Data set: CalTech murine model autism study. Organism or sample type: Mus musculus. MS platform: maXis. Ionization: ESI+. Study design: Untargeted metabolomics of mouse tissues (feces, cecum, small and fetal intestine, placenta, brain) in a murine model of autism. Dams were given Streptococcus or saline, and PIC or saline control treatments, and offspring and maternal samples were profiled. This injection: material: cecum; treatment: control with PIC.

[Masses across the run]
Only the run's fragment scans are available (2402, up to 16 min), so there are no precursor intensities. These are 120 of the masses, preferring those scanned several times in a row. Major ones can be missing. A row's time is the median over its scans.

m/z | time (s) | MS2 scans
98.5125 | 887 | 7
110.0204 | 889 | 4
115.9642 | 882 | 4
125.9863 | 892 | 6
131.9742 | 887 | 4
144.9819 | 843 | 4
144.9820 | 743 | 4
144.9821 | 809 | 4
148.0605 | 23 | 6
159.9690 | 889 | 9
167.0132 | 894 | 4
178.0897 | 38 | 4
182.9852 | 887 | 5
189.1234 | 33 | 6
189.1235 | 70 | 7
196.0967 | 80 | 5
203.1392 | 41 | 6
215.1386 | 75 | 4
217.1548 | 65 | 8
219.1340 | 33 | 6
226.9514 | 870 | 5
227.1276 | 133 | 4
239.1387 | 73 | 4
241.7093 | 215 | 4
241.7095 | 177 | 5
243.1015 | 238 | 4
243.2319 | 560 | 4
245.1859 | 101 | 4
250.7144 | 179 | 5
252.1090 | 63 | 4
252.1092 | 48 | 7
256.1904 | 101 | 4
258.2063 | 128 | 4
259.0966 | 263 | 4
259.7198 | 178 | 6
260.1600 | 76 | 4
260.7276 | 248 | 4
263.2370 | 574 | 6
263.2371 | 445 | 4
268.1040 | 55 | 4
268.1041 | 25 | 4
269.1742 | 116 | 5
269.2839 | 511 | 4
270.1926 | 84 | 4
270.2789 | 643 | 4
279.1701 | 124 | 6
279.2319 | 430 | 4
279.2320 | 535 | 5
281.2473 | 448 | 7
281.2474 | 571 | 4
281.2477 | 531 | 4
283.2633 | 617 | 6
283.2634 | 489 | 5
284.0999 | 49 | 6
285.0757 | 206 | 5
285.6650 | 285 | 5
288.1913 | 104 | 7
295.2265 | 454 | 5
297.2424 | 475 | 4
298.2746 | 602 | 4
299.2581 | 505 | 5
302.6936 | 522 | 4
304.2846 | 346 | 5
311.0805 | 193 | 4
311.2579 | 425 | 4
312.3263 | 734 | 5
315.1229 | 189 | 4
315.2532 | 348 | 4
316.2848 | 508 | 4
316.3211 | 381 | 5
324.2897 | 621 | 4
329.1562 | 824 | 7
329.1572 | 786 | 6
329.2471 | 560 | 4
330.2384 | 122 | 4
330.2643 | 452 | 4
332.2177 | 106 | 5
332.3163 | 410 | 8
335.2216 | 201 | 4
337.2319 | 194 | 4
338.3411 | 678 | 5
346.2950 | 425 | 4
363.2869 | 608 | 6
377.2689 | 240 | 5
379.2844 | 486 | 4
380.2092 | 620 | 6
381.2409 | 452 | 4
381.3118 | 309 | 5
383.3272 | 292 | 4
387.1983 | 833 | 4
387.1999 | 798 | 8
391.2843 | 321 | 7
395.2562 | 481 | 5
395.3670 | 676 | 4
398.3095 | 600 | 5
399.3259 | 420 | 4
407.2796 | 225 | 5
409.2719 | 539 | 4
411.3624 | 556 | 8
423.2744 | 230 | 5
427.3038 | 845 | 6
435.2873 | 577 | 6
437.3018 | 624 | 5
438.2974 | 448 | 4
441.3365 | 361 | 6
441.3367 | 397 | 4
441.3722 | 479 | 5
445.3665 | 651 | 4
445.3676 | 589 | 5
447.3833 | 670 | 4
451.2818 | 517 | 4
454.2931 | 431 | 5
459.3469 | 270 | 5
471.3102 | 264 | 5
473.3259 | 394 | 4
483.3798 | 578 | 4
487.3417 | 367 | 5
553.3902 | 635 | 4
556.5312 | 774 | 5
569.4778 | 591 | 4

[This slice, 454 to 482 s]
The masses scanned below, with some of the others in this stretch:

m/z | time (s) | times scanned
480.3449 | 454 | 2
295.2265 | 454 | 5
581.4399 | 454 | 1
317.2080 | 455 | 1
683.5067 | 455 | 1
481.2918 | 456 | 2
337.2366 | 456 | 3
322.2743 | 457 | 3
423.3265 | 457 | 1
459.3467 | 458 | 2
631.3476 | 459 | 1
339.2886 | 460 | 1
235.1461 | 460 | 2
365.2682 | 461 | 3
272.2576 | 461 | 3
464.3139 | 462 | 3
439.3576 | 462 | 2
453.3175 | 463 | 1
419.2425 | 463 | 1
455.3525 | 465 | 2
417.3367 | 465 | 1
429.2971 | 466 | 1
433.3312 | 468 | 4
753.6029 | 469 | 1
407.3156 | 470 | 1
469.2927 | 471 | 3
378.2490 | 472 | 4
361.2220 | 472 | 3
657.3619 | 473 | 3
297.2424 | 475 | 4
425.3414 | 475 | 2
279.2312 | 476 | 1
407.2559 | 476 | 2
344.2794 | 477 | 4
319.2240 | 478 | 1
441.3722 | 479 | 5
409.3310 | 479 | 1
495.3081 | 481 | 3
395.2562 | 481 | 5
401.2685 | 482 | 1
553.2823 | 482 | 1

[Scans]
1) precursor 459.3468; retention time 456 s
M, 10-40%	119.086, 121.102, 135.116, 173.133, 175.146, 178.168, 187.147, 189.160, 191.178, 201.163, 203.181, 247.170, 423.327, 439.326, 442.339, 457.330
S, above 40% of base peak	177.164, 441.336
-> C29H47O4+; most likely C29H46O4 as [M+H]+. No structure assigned. Confidence 0.81. Likely class: Prenol lipids.
Peaks:
- 441.336 C29H45O3+ (H2O lost)
- 423.327 C29H43O2+ (2 H2O lost)
- 247.170 C16H23O2+
- 203.181 C15H23+
- 201.163 C15H21+
- 191.178 C14H23+
- 187.147 C14H19+
- 177.164 C13H21+
- 173.133 C13H17+
- 135.116 C10H15+
- 121.102 C9H13+
- 119.086 C9H11+

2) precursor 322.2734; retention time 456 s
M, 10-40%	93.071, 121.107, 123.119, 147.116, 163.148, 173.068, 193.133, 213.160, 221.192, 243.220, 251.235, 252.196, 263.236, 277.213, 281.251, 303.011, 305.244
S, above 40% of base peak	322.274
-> Composition C20H36NO2+; not identified further.

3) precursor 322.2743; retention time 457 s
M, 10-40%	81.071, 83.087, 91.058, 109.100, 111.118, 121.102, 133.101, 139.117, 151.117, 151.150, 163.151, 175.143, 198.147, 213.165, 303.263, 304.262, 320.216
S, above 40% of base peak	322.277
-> Composition C20H36NO2+; not identified further.

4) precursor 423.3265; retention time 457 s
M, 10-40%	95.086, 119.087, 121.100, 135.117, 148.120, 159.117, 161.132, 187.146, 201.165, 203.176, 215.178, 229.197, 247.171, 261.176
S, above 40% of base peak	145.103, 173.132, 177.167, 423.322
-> Best ion formula, uncertain: C29H43O2+.

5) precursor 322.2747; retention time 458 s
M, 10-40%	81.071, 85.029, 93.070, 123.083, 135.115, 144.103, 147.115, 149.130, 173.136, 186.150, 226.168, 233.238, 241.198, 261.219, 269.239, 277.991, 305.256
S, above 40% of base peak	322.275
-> Best ion formula, uncertain: C20H36NO2+.

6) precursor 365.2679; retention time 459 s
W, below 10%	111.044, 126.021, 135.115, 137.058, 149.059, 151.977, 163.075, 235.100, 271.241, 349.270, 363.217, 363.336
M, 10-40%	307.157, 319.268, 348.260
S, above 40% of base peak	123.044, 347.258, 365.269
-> C22H37O4+; most likely C22H36O4 as [M+H]+. No structure assigned. Confidence 0.81.
Peaks:
- 365.269 C22H37O4+ precursor
- 347.258 C22H35O3+ (H2O lost)
- 271.241 C20H31+ (C2H6O4 lost)
- 163.075 C10H11O2+
- 149.059 C9H9O2+
- 123.044 C7H7O2+
- 111.044 C6H7O2+

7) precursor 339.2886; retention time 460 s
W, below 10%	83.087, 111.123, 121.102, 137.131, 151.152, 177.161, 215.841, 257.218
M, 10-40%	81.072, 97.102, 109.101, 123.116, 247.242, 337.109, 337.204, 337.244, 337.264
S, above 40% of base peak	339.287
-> Best ion formula, uncertain: C21H39O3+.

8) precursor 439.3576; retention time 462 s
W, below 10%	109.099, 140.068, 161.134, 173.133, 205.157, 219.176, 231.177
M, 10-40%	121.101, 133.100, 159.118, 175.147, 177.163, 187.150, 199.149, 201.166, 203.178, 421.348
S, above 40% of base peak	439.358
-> Composition C30H47O2+; not identified further. Confidence 0.99.
Peaks:
- 439.358 C30H47O2+ precursor
- 421.348 C30H45O+ (H2O lost)
- 205.157 C14H21O+
- 203.178 C15H23+
- 199.149 C15H19+
- 177.163 C13H21+
- 175.147 C13H19+
- 173.133 C13H17+
- 133.100 C10H13+
- 121.101 C9H13+

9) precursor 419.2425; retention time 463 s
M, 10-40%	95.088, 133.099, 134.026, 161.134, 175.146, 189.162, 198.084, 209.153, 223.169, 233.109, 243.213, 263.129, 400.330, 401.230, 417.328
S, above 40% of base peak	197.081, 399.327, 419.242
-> Best ion formula, uncertain: C24H35O6+.

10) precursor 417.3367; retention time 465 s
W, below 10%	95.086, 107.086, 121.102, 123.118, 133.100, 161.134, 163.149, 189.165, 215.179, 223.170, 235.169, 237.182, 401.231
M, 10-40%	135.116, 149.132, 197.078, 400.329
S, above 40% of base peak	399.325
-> Composition C27H45O3+; not identified further. Confidence 1.00. Likely class: Steroids and steroid derivatives.
Peaks:
- 399.325 C27H43O2+ (H2O lost)
- 235.169 C15H23O2+
- 223.170 C14H23O2+
- 215.179 C16H23+
- 163.149 C12H19+
- 149.132 C11H17+
- 135.116 C10H15+
- 133.100 C10H13+
- 123.118 C9H15+
- 121.102 C9H13+
- 107.086 C8H11+
- 95.086 C7H11+
Chance of each structure:
- 3beta,7beta-Dihydroxy-5beta-cholestan-26-oic acid, CC(CCCC(C)C1CCC2C3C(O)CC4CC(O)CCC4(C)C3CCC12C)C(=O)O as [M+H-H2O]+: 15%
- 3beta,12alpha-Dihydroxy-5beta-cholestan-26-oic acid, CC(CCCC(C)C1CCC2C3CCC4CC(O)CCC4(C)C3CC(O)C12C)C(=O)O as [M+H-H2O]+: 5%
- 3-hydroxy-5-cholestenoic acid, CC(CCCC(C)C1CCC2C3CC=C4CC(O)CCC4(C)C3CCC12C)C(=O)O as [M+H]+: 4%
- not listed: 76%

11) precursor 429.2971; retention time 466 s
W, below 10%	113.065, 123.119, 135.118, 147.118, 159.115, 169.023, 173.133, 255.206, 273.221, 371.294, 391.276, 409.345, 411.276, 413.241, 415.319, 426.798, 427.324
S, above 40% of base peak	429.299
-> Best ion formula, uncertain: C25H42NaO4+. This ion alone may not settle the call.

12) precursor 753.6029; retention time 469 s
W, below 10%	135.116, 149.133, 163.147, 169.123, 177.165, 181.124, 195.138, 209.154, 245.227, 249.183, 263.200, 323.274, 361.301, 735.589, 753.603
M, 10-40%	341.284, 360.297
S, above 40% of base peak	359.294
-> Composition C48H81O6+; not identified further. Confidence 1.00.
Peaks:
- 753.603 C48H81O6+ precursor
- 359.294 C24H39O2+
- 341.284 C24H37O+
- 323.274 C24H35+
- 263.200 C17H27O2+
- 209.154 C13H21O2+
- 195.138 C12H19O2+
- 177.165 C13H21+
- 163.147 C12H19+
- 149.133 C11H17+
- 135.116 C10H15+

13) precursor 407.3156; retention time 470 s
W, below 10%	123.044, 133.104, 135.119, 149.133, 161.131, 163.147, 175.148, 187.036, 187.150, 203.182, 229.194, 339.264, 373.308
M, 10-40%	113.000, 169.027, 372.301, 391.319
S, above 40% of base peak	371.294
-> [M+H]+ of C25H42O4; probably Methyl Deoxycholate, COC(=O)CCC(C)C1CCC2C3CCC4CC(O)CCC4(C)C3CC(O)C12C or a near isomer. Confidence 0.73. Likely class: Steroids and steroid derivatives.
Peaks:
- 371.294 C25H39O2+ (2 H2O lost)
- 229.194 C17H25+
- 175.148 C13H19+
- 163.147 C12H19+
- 161.131 C12H17+
- 149.133 C11H17+
- 123.044 C7H7O2+
Chance of each structure for C25H42O4 [M+H]+:
- Methyl Deoxycholate, COC(=O)CCC(C)C1CCC2C3CCC4CC(O)CCC4(C)C3CC(O)C12C: 15%
- COC(=O)CCC(C)C1CCC2C3C(O)CC4CC(O)CCC4(C)C3CCC12C: 14%
- COC(=O)CCC(C)C1CCC2C3CC(O)C4CC(O)CCC4(C)C3CCC12C: 7%
- not listed: 64%

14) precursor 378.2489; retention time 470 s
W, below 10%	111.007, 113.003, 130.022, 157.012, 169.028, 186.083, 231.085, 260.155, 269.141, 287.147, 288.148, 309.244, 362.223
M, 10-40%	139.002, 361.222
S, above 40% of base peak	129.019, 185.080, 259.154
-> [M+NH4]+ of C18H32O7, probably Tributyl citrate, CCCCOC(=O)CC(O)(CC(=O)OCCCC)C(=O)OCCCC. Confidence 0.72.
Peaks:
- 361.222 C18H33O7+ (NH3 lost)
- 259.154 C13H23O5+
- 185.080 C9H13O4+
- 157.012 C6H5O5+
- 129.019 C5H5O4+
Chance of each structure for C18H32O7 [M+NH4]+:
- Tributyl citrate, CCCCOC(=O)CC(O)(CC(=O)OCCCC)C(=O)OCCCC: 72%
- dibutyl 2-(1-butylperoxyethenyl)-2-hydroxybutanedioate, C=C(OOCCCC)C(O)(CC(=O)OCCCC)C(=O)OCCCC: 8%
- tris(2-methylpropyl) 2-hydroxypropane-1,2,3-tricarboxylate, CC(C)COC(=O)CC(O)(CC(=O)OCC(C)C)C(=O)OCC(C)C: 7%
- CCCCOC(=O)CC(O)(CC(=O)OCC(C)C)C(=O)OCCCC: 4%
- tributyl 1-hydroxypropane-1,2,3-tricarboxylate, CCCCOC(=O)CC(C(=O)OCCCC)C(O)C(=O)OCCCC: 3%
- not listed: 6%

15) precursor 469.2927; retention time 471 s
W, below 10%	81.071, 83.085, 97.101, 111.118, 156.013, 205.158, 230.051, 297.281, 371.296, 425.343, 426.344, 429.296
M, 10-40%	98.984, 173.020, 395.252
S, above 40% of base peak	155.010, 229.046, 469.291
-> [M+H]+ of LPG O-16:1, C22H45O8P. Confidence 0.92.
Peaks:
- 469.291 C22H46O8P+ precursor
- 395.252 C19H40O6P+ (C3H6O2 lost)
- 297.281 C19H37O2+
- 229.046 C6H14O7P+
- 205.158 C14H21O+
- 173.020 C3H10O6P+
- 155.010 C3H8O5P+
- 98.984 H4O4P+

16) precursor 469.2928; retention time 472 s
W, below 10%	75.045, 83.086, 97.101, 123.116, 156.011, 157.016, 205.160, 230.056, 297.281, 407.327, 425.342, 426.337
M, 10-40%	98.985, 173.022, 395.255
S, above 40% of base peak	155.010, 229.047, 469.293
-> [M+H]+ of LPG O-16:1, C22H45O8P. Confidence 0.92.
Peaks:
- 469.293 C22H46O8P+ precursor
- 395.255 C19H40O6P+ (C3H6O2 lost)
- 297.281 C19H37O2+
- 229.047 C6H14O7P+
- 205.160 C14H21O+
- 173.022 C3H10O6P+
- 155.010 C3H8O5P+
- 98.985 H4O4P+
- 97.101 C7H13+

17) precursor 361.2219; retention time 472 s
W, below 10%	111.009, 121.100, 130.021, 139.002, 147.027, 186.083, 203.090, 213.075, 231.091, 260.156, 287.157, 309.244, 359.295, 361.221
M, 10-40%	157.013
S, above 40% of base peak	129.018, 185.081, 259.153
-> Elutes with scan 14, and together they fit one molecule, C18H32O7, as [M+NH4]+ there and [M+H]+ here. Putatively Tributyl citrate (C18H32O7, [M+H]+): CCCCOC(=O)CC(O)(CC(=O)OCCCC)C(=O)OCCCC. Compound class: Organic acids and derivatives / Carboxylic acids and derivatives.
Peaks:
- 361.221 C18H33O7+ precursor
- 259.153 C13H23O5+
- 185.081 C9H13O4+
- 157.013 C6H5O5+
- 129.018 C5H5O4+

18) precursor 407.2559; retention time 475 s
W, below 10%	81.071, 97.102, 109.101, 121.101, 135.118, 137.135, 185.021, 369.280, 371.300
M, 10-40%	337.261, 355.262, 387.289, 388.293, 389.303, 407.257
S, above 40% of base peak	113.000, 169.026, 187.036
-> Low-mass fragments fit 135.118 C10H15+, 121.101 C9H13+, 109.101 C8H13+, 97.102 C7H13+. Ranked ion formulas (unconfirmed): C20H40O6P+ 0.37.

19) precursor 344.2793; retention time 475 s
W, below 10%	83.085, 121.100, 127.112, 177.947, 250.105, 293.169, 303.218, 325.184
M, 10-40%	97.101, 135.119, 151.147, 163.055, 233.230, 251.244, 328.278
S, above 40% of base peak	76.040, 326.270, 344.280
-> Composition C19H38NO4+; not identified further. Confidence 1.00. Likely class: Carboxylic acids and derivatives.
Peaks:
- 344.280 C19H38NO4+ precursor
- 326.270 C19H36NO3+ (H2O lost)
- 151.147 C11H19+
- 127.112 C8H15O+
- 121.100 C9H13+
- 97.101 C7H13+
- 83.085 C6H11+
- 76.040 C2H6NO2+

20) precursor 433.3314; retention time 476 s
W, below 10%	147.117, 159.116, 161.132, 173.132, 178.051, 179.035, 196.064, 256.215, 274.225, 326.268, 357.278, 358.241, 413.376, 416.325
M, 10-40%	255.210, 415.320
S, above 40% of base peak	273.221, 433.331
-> C27H45O4+; most likely C27H44O4 as [M+H]+. No structure assigned. Confidence 0.95.
Peaks:
- 433.331 C27H45O4+ precursor
- 415.320 C27H43O3+ (H2O lost)
- 357.278 C24H37O2+ (C3H8O2 lost)
- 273.221 C19H29O+
- 255.210 C19H27+
- 173.132 C13H17+
- 161.132 C12H17+
- 159.116 C12H15+
- 147.117 C11H15+

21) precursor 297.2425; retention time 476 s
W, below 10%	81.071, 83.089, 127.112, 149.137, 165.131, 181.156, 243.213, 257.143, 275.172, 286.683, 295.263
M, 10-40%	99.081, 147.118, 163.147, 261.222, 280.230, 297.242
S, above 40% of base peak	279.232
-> Composition C18H33O3+; not identified further. This scan alone may not settle the call. Confidence 0.98.
Peaks:
- 297.242 C18H33O3+ precursor
- 279.232 C18H31O2+ (H2O lost)
- 261.222 C18H29O+ (2 H2O lost)
- 163.147 C12H19+
- 147.118 C11H15+
- 127.112 C8H15O+
- 99.081 C6H11O+
- 81.071 C6H9+

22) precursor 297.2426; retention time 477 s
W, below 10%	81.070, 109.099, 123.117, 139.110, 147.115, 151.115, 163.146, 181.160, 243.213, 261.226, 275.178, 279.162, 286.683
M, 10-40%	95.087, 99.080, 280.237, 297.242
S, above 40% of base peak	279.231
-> C18H33O3+; most likely C18H32O3 as [M+H]+. No structure assigned. Confidence 0.90.
Peaks:
- 297.242 C18H33O3+ precursor
- 279.231 C18H31O2+ (H2O lost)
- 181.160 C12H21O+
- 123.117 C9H15+
- 99.080 C6H11O+
- 95.087 C7H11+
- 81.070 C6H9+

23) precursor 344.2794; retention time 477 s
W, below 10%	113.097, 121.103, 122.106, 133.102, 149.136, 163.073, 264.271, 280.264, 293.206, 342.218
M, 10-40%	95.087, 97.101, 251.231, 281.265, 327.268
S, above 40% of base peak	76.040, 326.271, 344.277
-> Composition C19H38NO4+; not identified further. Confidence 1.00.
Peaks:
- 344.277 C19H38NO4+ precursor
- 326.271 C19H36NO3+ (H2O lost)
- 280.264 C18H34NO+ (CH2O2 + H2O lost)
- 133.102 C10H13+
- 113.097 C7H13O+
- 97.101 C7H13+
- 95.087 C7H11+
- 76.040 C2H6NO2+

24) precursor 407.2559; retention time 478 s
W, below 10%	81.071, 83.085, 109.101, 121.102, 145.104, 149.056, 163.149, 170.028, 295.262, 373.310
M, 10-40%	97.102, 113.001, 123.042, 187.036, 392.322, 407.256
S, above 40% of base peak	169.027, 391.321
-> Best ion formula, uncertain: C20H40O6P+. Confidence 0.51.
Peaks:
- 407.256 C20H40O6P+ precursor
- 295.262 C19H35O2+
- 187.036 C4H12O6P+
- 169.027 C4H10O5P+
- 163.149 C12H19+
- 121.102 C9H13+
- 113.001 CH6O4P+
- 109.101 C8H13+
- 97.102 C7H13+
- 83.085 C6H11+

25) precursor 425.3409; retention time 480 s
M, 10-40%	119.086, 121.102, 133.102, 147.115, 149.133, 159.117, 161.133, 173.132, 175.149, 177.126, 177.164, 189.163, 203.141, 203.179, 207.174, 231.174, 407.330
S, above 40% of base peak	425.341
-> Composition C29H45O2+; not identified further. Confidence 1.00.
Peaks:
- 425.341 C29H45O2+ precursor
- 407.330 C29H43O+ (H2O lost)
- 231.174 C16H23O+
- 207.174 C14H23O+
- 203.179 C15H23+
- 203.141 C14H19O+
- 189.163 C14H21+
- 177.164 C13H21+
- 177.126 C12H17O+
- 175.149 C13H19+
- 173.132 C13H17+
- 161.133 C12H17+
- 159.117 C12H15+
- 149.133 C11H17+
- 133.102 C10H13+
- 121.102 C9H13+
- 119.086 C9H11+

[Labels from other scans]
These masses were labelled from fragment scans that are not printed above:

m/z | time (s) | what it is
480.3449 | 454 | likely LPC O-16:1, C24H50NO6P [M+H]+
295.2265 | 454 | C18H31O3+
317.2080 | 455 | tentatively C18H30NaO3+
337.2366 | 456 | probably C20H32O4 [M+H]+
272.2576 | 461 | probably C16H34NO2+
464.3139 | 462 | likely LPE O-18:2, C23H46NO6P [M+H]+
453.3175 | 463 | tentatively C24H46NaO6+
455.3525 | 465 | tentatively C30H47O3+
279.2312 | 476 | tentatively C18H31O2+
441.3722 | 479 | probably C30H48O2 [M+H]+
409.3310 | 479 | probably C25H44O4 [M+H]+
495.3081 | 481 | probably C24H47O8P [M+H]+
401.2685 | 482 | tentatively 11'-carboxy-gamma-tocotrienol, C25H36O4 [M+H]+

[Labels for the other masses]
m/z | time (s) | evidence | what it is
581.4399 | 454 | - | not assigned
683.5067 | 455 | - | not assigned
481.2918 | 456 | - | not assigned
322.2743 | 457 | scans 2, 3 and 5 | probably C20H36NO2+
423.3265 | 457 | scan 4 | tentatively C29H43O2+
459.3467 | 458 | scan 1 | probably C29H46O4 [M+H]+
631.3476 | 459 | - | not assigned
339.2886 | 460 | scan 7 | tentatively C21H39O3+
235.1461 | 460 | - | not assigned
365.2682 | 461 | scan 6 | probably C22H36O4 [M+H]+
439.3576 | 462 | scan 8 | C30H47O2+
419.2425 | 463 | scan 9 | tentatively C24H35O6+
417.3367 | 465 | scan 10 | C27H45O3+
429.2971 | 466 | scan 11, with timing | probably [M+Na]+ of the molecule that gives 407.3156 (likely Methyl Deoxycholate or an isomer)
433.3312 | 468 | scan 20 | probably C27H44O4 [M+H]+
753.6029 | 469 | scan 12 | C48H81O6+
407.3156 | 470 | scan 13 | likely Methyl Deoxycholate or an isomer, C25H42O4 [M+H]+
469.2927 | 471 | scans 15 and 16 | LPG O-16:1, C22H45O8P [M+H]+
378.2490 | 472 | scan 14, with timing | probably [M+NH4]+ of the molecule that gives 361.2220 (putatively Tributyl citrate), usually a lab contaminant
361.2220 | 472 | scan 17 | putatively Tributyl citrate, C18H32O7 [M+H]+, usually a lab contaminant
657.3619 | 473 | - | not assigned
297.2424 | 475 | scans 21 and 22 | probably C18H32O3 [M+H]+
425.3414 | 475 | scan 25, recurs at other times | C29H45O2+ (perhaps background, or a peak's tail)
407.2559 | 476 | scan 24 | tentatively C20H40O6P+
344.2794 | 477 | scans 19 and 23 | C19H38NO4+
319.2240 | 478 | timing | probably [M+Na]+ of the molecule that gives 297.2424 (C18H32O3)
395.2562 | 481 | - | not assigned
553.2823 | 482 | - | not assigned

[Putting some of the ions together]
- At 470 s, 2 masses probably come from one molecule, likely Methyl Deoxycholate or an isomer (C25H42O4): 407.3156 [M+H]+ and 429.2971 [M+Na]+.
- At 472 s, 2 masses probably come from one molecule, putatively Tributyl citrate (C18H32O7), usually a lab contaminant: 361.2220 [M+H]+ and 378.2490 [M+NH4]+.
- At 475 s, 2 masses probably come from one molecule, C18H32O3: 297.2424 [M+H]+ and 319.2240 [M+Na]+.